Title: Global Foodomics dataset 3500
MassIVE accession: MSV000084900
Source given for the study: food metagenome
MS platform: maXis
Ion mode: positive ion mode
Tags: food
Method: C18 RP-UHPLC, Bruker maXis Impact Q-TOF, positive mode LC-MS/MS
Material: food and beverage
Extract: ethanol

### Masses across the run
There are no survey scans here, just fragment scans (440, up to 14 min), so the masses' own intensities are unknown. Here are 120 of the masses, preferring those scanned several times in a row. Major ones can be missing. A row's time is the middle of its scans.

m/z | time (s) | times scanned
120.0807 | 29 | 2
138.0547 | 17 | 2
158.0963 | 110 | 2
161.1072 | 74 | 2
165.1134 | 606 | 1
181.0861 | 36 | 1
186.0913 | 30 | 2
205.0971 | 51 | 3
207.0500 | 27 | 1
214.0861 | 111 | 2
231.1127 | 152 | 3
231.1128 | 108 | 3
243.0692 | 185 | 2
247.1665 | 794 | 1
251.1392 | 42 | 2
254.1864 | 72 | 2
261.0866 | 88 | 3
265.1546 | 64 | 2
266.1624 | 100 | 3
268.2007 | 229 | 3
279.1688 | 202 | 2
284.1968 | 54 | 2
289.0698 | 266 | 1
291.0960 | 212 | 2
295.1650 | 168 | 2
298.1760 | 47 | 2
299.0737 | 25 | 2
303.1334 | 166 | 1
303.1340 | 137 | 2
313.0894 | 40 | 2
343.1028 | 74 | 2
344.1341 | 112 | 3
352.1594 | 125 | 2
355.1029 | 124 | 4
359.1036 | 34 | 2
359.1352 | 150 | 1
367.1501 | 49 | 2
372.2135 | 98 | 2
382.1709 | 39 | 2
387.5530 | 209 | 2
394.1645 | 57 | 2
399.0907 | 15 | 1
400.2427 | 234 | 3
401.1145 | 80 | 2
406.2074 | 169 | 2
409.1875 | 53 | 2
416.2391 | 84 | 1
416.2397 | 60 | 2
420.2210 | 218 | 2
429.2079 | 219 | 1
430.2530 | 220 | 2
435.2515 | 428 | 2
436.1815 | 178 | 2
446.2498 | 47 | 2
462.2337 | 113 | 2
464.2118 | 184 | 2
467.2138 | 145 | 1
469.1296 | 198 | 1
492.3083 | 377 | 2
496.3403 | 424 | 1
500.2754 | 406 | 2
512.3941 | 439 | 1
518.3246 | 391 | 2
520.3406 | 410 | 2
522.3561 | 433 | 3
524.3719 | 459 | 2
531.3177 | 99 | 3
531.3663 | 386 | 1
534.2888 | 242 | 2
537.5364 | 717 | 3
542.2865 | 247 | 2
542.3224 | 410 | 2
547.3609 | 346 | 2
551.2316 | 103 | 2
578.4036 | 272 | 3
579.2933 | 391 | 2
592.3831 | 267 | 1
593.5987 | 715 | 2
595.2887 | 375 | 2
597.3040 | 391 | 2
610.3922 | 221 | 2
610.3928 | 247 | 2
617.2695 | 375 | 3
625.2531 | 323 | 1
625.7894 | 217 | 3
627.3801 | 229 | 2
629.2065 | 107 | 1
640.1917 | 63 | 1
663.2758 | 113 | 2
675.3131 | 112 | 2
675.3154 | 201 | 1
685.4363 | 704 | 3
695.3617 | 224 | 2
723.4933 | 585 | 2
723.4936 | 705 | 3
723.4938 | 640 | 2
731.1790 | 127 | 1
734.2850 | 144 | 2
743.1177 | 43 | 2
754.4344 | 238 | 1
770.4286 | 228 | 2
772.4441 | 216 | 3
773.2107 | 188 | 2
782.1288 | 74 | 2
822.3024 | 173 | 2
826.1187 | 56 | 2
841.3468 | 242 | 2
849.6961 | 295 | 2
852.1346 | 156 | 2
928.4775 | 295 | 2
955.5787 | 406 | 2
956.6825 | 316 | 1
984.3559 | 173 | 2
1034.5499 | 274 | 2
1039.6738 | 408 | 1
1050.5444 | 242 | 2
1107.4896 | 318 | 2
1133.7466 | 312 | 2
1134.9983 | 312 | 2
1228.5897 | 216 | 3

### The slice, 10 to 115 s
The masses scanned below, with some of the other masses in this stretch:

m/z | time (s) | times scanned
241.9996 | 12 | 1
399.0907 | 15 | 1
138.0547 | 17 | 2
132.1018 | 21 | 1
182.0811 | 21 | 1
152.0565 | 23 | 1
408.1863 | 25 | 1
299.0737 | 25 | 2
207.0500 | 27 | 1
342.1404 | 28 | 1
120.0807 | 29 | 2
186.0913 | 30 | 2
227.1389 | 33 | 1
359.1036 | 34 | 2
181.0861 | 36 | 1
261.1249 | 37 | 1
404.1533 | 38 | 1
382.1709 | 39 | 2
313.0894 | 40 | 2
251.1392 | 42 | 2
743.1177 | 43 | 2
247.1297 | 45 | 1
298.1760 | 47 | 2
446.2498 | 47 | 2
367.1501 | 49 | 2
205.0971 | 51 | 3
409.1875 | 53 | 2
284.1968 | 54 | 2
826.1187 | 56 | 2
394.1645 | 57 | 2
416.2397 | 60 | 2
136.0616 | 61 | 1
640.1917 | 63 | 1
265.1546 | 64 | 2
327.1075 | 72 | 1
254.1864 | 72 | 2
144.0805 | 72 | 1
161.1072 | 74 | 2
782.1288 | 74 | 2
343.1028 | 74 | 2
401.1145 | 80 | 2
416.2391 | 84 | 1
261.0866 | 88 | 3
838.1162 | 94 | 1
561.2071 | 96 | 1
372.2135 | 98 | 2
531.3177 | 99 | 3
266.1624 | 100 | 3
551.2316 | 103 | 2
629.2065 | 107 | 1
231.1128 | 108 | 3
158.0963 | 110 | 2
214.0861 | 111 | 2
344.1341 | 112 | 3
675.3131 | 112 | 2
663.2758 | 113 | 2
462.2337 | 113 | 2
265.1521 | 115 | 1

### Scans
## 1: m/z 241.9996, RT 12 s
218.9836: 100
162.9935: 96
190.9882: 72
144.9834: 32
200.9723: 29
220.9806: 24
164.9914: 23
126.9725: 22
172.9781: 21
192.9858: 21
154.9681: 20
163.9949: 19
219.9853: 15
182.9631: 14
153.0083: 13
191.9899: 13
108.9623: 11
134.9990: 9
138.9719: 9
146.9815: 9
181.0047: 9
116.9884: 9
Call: Reads as inorganic or metal-containing ion. A better scan would help confirm this. (p = 0.78)

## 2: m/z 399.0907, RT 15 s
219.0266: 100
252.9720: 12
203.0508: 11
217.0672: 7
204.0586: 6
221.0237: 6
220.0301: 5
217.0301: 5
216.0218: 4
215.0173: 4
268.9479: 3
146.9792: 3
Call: Precursor loses C6H12O6 to 219.0266. Ion formula probably C15H20NaO11+. Another ion of the same compound would help confirm this. (p = 0.78)

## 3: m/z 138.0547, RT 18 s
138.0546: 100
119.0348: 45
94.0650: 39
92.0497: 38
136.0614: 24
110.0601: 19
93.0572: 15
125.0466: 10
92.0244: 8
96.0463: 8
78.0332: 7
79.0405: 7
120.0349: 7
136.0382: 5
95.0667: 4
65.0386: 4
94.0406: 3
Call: Precursor loses CO to 110.0601, CO2 to 94.0650, CH2O2 to 92.0497, C2H4O2 to 78.0332. Fragment formulas: 110.0601 C6H8NO+, 94.0650 C6H8N+, 92.0497 C6H6N+. Ion formula C7H8NO2+; adduct and structure open. (p = 1.00) Class: Pyridines and derivatives.

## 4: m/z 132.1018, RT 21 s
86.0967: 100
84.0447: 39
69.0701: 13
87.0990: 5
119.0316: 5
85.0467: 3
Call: Precursor loses CH2O2 to 86.0967. Peaks explained: 86.0967 C5H12N+, 84.0447 C4H6NO+, 69.0701 C5H9+. [M+H]+ of C6H13NO2; a weak lead is Leucine, CC(C)CC(N)C(=O)O or something close to it. (p = 0.62) Class: Carboxylic acids and derivatives.

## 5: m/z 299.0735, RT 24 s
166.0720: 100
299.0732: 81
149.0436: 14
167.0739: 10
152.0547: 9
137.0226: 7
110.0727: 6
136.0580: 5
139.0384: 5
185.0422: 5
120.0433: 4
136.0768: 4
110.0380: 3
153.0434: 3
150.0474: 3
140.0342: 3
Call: Ion formula probably C11H16NaO8+. A better scan would help confirm this. Much of the strong signal is not assigned to this ion.

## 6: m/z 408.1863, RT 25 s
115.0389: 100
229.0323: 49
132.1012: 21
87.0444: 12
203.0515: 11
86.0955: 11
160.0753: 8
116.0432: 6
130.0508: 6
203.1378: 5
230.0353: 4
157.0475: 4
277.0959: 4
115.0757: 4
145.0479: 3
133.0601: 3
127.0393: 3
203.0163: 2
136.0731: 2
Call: Ion formula probably C16H27N5NaO6+. Another ion of the same compound would help confirm this. (p = 0.66)

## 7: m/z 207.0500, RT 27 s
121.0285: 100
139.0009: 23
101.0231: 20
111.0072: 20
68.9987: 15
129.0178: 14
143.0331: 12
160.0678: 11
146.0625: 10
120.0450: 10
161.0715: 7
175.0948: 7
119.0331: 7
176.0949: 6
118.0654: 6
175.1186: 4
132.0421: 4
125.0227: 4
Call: Precursor loses CH2O2 + H2O to 143.0331. Likely formula C7H10O7 ([M+H]+, ion C7H11O7+).

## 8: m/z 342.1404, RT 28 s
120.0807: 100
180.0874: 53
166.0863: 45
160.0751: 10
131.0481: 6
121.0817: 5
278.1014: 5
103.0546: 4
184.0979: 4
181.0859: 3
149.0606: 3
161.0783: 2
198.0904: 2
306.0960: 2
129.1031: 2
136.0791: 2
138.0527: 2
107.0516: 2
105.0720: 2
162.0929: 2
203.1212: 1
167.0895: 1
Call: Precursor loses C6H10O5 to 180.0874. Ion formula probably C12H24NO10+. A better scan would help confirm this. (p = 0.76)

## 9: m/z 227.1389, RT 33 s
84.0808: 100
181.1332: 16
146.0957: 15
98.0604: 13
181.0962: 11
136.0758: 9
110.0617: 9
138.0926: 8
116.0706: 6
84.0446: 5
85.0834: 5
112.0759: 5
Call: Peaks explained: 181.1332 C10H17N2O+, 84.0808 C5H10N+. Likely formula C11H18N2O3 ([M+H]+, ion C11H19N2O3+). (p = 0.90)

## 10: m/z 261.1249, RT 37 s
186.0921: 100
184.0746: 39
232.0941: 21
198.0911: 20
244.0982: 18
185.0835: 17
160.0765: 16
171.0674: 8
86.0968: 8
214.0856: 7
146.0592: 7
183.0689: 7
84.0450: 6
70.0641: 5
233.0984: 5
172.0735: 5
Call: Precursor loses NH3 to 244.0982, C2H5NO2 to 186.0921. Fragments with one fitting formula: 86.0968 C5H12N+, 84.0450 C4H6NO+. Formula: undetermined. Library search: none. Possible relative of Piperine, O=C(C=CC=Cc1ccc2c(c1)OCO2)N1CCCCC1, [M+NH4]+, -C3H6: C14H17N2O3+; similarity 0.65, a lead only.

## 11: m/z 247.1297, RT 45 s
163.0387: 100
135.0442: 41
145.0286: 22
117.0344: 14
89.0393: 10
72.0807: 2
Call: Ion formula probably C10H19N2O5+. A better scan would help confirm this. Much of the strong signal is not assigned to this ion.

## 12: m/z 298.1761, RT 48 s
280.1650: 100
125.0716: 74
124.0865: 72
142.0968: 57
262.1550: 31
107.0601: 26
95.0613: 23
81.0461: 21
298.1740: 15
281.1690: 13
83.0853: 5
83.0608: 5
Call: Likely formula C14H23N3O4 ([M+H]+, ion C14H24N3O4+). (p = 0.84).
Chance of each structure for C14H23N3O4 [M+H]+: O=C(O)CCCCCCC(=O)NC(CO)Cc1cnc[nH]1 (in silico) (17%) | other (83%)

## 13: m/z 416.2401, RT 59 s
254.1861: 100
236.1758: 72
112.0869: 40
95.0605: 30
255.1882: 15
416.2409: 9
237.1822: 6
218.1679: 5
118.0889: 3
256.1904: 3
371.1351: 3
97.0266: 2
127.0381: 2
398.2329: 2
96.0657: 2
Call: Precursor loses C6H10O5 to 254.1861, C6H12O6 to 236.1758. Peaks explained: 254.1861 C13H24N3O2+, 236.1758 C13H22N3O+, 112.0869 C5H10N3+, 95.0605 C5H7N2+. Likely formula C19H33N3O7 ([M+H]+, ion C19H34N3O7+). (p = 0.81)

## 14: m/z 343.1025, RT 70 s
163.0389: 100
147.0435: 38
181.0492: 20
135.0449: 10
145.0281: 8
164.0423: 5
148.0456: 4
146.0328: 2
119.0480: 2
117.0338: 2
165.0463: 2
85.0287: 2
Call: Precursor loses C6H10O5 to 181.0492, C6H12O6 to 163.0389. [M+H]+ of C15H18O9; a weak lead is Caffeic acid hexoside, O=C(C=Cc1ccc(O)c(O)c1)OC1OC(CO)C(O)C(O)C1O or something close to it. (p = 0.58) Class: Cinnamic acids and derivatives.

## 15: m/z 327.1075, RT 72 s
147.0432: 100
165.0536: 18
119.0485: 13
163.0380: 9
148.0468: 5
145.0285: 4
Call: Precursor loses C6H10O5 to 165.0536, C6H12O6 to 147.0432. [M+H]+ of C15H18O8; probably Coumaroyl Hexoside, O=C(C=Cc1ccc(O)cc1)OC1OC(CO)C(O)C(O)C1O or a near isomer. (p = 0.80). Class: Cinnamic acids and derivatives.
Chance of each structure for C15H18O8 [M+H]+: Coumaroyl Hexoside, O=C(C=Cc1ccc(O)cc1)OC1OC(CO)C(O)C(O)C1O (17%) | O=C(O)C=Cc1ccc(OC2OC(CO)C(O)C(O)C2O)cc1 (7%) | O=C(C=Cc1ccccc1O)OC1OC(CO)C(O)C(O)C1O (4%) | O=C(C=Cc1ccc(O)cc1)OCC1OC(O)C(O)C(O)C1O (3%) | O=c1ccc2c(o1)CC(OC1OC(CO)C(O)C(O)C1O)C=C2 (3%) | other (66%)

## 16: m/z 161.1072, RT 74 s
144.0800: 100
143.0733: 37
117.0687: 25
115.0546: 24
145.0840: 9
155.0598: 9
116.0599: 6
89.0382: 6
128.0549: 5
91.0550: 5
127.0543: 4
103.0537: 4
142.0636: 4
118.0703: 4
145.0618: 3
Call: Precursor loses NH3 to 144.0800. Peaks explained: 144.0800 C10H10N+, 115.0546 C9H7+. [M+H]+ of C10H12N2, probably Tryptamine, NCCc1c[nH]c2ccccc12. (p = 0.83). Class: Indoles and derivatives.
Chance of each structure for C10H12N2 [M+H]+: Tryptamine, NCCc1c[nH]c2ccccc12 (83%) | other (17%)

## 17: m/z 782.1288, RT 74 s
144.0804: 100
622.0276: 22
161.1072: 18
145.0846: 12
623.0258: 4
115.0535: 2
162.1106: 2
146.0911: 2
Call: Fragments with one fitting formula: 161.1072 C10H13N2+, 144.0804 C10H10N+. Formula: undetermined. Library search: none.

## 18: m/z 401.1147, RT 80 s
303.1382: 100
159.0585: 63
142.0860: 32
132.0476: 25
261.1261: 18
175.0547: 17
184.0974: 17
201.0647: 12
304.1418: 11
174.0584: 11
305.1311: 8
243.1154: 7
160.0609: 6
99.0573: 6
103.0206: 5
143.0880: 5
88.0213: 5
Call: Precursor loses H3PO4 to 303.1382. [M+H]+ of C13H25N2O8PS; best candidate, uncertain: S-acetylphosphopantotheine, CC(=O)SCCNC(=O)CCNC(=O)C(O)C(C)(C)COP(=O)(O)O. (p = 0.69).
Chance of each structure for C13H25N2O8PS [M+H]+: S-acetylphosphopantotheine, CC(=O)SCCNC(=O)CCNC(=O)C(O)C(C)(C)COP(=O)(O)O (69%) | other (31%)

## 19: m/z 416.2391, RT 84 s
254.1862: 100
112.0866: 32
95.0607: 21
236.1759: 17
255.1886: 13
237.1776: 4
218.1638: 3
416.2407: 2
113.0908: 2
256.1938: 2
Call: Precursor loses C6H10O5 to 254.1862, C6H12O6 to 236.1759. Assigned ions: 254.1862 C13H24N3O2+, 236.1759 C13H22N3O+, 112.0866 C5H10N3+, 95.0607 C5H7N2+. Likely formula C19H33N3O7 ([M+H]+, ion C19H34N3O7+). (p = 0.81)

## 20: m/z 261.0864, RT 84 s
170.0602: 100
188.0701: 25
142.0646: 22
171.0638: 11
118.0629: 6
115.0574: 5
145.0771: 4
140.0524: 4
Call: [M+H]+ of C13H12N2O4; best candidate, uncertain: O=C(O)C1Cc2c([nH]c3ccccc23)C(C(=O)O)N1. (p = 0.59).
Chance of each structure for C13H12N2O4 [M+H]+: O=C(O)C1Cc2c([nH]c3ccccc23)C(C(=O)O)N1 (59%) | other (41%)

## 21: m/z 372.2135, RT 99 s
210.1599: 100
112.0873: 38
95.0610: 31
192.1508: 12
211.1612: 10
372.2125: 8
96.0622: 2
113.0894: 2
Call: Precursor loses C6H10O5 to 210.1599, C6H12O6 to 192.1508. Likely formula C17H29N3O6 ([M+H]+, ion C17H30N3O6+). (p = 0.80).
Chance of each structure for C17H29N3O6 [M+H]+: CCCCCC(=O)NCCc1cncn1C1OC(CO)C(O)C(O)C1O (in silico) (13%) | other (87%)

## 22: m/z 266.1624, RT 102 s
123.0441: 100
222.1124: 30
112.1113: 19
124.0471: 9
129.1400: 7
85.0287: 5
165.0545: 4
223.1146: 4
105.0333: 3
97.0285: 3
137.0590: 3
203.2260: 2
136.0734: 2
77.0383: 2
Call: Fragments with one fitting formula: 112.1113 C7H14N+. Formula: undetermined. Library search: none.

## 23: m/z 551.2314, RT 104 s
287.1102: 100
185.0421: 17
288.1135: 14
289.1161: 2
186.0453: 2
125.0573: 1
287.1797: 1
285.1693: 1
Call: Ion formula probably C22H40NaO14+. (p = 0.70)

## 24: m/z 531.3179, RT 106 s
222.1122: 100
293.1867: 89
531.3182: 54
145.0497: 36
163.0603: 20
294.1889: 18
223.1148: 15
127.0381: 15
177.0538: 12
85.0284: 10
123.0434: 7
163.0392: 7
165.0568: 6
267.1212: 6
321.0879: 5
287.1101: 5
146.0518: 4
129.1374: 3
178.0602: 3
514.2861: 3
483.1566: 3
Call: [M+H]+ of C28H42N4O6, probably Kukoamine A, O=C(CCc1ccc(O)c(O)c1)NCCCNCCCCNCCCNC(=O)CCc1ccc(O)c(O)c1. (p = 0.79).
Chance of each structure for C28H42N4O6 [M+H]+: Kukoamine A, O=C(CCc1ccc(O)c(O)c1)NCCCNCCCCNCCCNC(=O)CCc1ccc(O)c(O)c1 (79%) | Kukoamine B, NCCCN(CCCCNCCCNC(=O)CCc1ccc(O)c(O)c1)C(=O)CCc1ccc(O)c(O)c1 (14%) | other (7%)

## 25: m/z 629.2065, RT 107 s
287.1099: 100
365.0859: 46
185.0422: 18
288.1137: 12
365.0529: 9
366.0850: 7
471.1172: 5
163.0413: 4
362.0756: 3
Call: Assigned product ions: 287.1099 C11H20NaO7+, 185.0422 C6H10NaO5+. Likely formula C26H38O16 ([M+Na]+, ion C26H38NaO16+). (p = 0.96)

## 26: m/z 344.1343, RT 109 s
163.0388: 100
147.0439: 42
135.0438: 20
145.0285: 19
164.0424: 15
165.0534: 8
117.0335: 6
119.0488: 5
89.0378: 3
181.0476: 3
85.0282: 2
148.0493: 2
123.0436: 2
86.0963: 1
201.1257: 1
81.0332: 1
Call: Likely formula C15H18O8 ([M+NH4]+, ion C15H22NO8+). (p = 0.90)

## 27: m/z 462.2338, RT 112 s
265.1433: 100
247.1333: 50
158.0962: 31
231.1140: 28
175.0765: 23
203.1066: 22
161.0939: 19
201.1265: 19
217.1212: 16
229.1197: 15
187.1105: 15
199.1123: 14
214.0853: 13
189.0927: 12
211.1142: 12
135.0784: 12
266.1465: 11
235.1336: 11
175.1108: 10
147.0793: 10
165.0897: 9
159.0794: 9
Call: Assigned product ions: 265.1433 C15H21O4+, 247.1333 C15H19O3+. Ion formula C21H36NO10+; adduct and structure open. (p = 0.99)

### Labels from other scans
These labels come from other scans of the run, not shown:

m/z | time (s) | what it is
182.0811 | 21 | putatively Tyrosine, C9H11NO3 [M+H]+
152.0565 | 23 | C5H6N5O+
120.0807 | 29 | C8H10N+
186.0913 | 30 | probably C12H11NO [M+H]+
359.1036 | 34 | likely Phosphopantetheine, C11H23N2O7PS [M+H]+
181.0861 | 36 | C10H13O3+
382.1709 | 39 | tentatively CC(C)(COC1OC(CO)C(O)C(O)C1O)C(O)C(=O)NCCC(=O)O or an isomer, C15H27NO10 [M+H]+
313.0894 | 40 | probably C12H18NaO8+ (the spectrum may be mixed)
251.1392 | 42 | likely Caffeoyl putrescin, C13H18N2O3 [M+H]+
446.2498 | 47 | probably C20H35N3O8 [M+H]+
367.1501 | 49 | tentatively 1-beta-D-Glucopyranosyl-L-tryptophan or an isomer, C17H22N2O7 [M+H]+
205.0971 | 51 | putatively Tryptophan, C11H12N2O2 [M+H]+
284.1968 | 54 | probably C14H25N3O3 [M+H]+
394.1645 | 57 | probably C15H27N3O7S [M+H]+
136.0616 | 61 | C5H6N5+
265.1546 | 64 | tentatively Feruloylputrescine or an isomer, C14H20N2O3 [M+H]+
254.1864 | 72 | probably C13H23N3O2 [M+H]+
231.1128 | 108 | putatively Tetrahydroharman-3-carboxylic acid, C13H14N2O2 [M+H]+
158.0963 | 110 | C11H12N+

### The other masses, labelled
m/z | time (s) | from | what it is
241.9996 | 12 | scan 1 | probably an inorganic or metal-containing ion
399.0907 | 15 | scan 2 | tentatively C15H20NaO11+
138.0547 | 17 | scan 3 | C7H8NO2+
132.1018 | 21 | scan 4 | tentatively Leucine or an isomer, C6H13NO2 [M+H]+
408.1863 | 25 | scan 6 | tentatively C16H27N5NaO6+
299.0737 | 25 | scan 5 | tentatively C11H16NaO8+ (the spectrum may be mixed)
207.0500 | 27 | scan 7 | probably C7H10O7 [M+H]+
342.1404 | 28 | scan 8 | tentatively C12H24NO10+
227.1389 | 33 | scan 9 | probably C11H18N2O3 [M+H]+
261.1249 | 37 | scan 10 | not assigned
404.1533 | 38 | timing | probably [M+Na]+ of the molecule that gives 382.1709 (C15H27NO10)
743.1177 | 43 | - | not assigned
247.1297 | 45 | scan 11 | tentatively C10H19N2O5+ (the spectrum may be mixed)
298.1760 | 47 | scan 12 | probably C14H23N3O4 [M+H]+
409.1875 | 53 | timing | probably [2M+H]+ of the molecule that gives 205.0971 (putatively Tryptophan)
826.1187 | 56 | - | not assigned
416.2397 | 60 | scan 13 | probably C19H33N3O7 [M+H]+
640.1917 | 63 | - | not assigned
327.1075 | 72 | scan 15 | likely Coumaroyl Hexoside or an isomer, C15H18O8 [M+H]+
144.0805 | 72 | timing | probably [M+H-NH3]+ of the molecule that gives 161.1072 (likely Tryptamine)
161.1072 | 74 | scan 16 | likely Tryptamine, C10H12N2 [M+H]+
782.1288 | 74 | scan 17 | not assigned
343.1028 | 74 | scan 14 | tentatively Caffeic acid hexoside or an isomer, C15H18O9 [M+H]+
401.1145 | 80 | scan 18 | tentatively S-acetylphosphopantotheine, C13H25N2O8PS [M+H]+
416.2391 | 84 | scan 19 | probably C19H33N3O7 [M+H]+
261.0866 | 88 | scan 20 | tentatively O=C(O)C1Cc2c([nH]c3ccccc23)C(C(=O)O)N1, C13H12N2O4 [M+H]+
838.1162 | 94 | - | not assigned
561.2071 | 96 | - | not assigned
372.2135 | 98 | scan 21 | probably C17H29N3O6 [M+H]+
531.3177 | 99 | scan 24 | likely Kukoamine A, C28H42N4O6 [M+H]+
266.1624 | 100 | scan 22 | not assigned
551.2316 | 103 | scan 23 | tentatively C22H40NaO14+
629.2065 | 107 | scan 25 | probably C26H38O16 [M+Na]+
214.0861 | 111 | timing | probably [M+H-NH3]+ of the molecule that gives 231.1128 (putatively Tetrahydroharman-3-carboxylic acid)
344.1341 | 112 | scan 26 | probably C15H18O8 [M+NH4]+
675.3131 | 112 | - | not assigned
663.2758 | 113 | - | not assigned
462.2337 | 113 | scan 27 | C21H36NO10+
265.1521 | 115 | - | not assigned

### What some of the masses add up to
- At 39 s, 2 masses probably come from one molecule, tentatively CC(C)(COC1OC(CO)C(O)C(O)C1O)C(O)C(=O)NCCC(=O)O or an isomer (C15H27NO10): 382.1709 [M+H]+ and 404.1533 [M+Na]+.
- At 51 s, 2 masses probably come from one molecule, putatively Tryptophan (C11H12N2O2): 205.0971 [M+H]+ and 409.1875 [2M+H]+.
- At 74 s, 2 masses probably come from one molecule, likely Tryptamine (C10H12N2): 161.1072 [M+H]+ and 144.0805 [M+H-NH3]+.
- At 108 s, 2 masses probably come from one molecule, putatively Tetrahydroharman-3-carboxylic acid (C13H14N2O2): 231.1128 [M+H]+ and 214.0861 [M+H-NH3]+.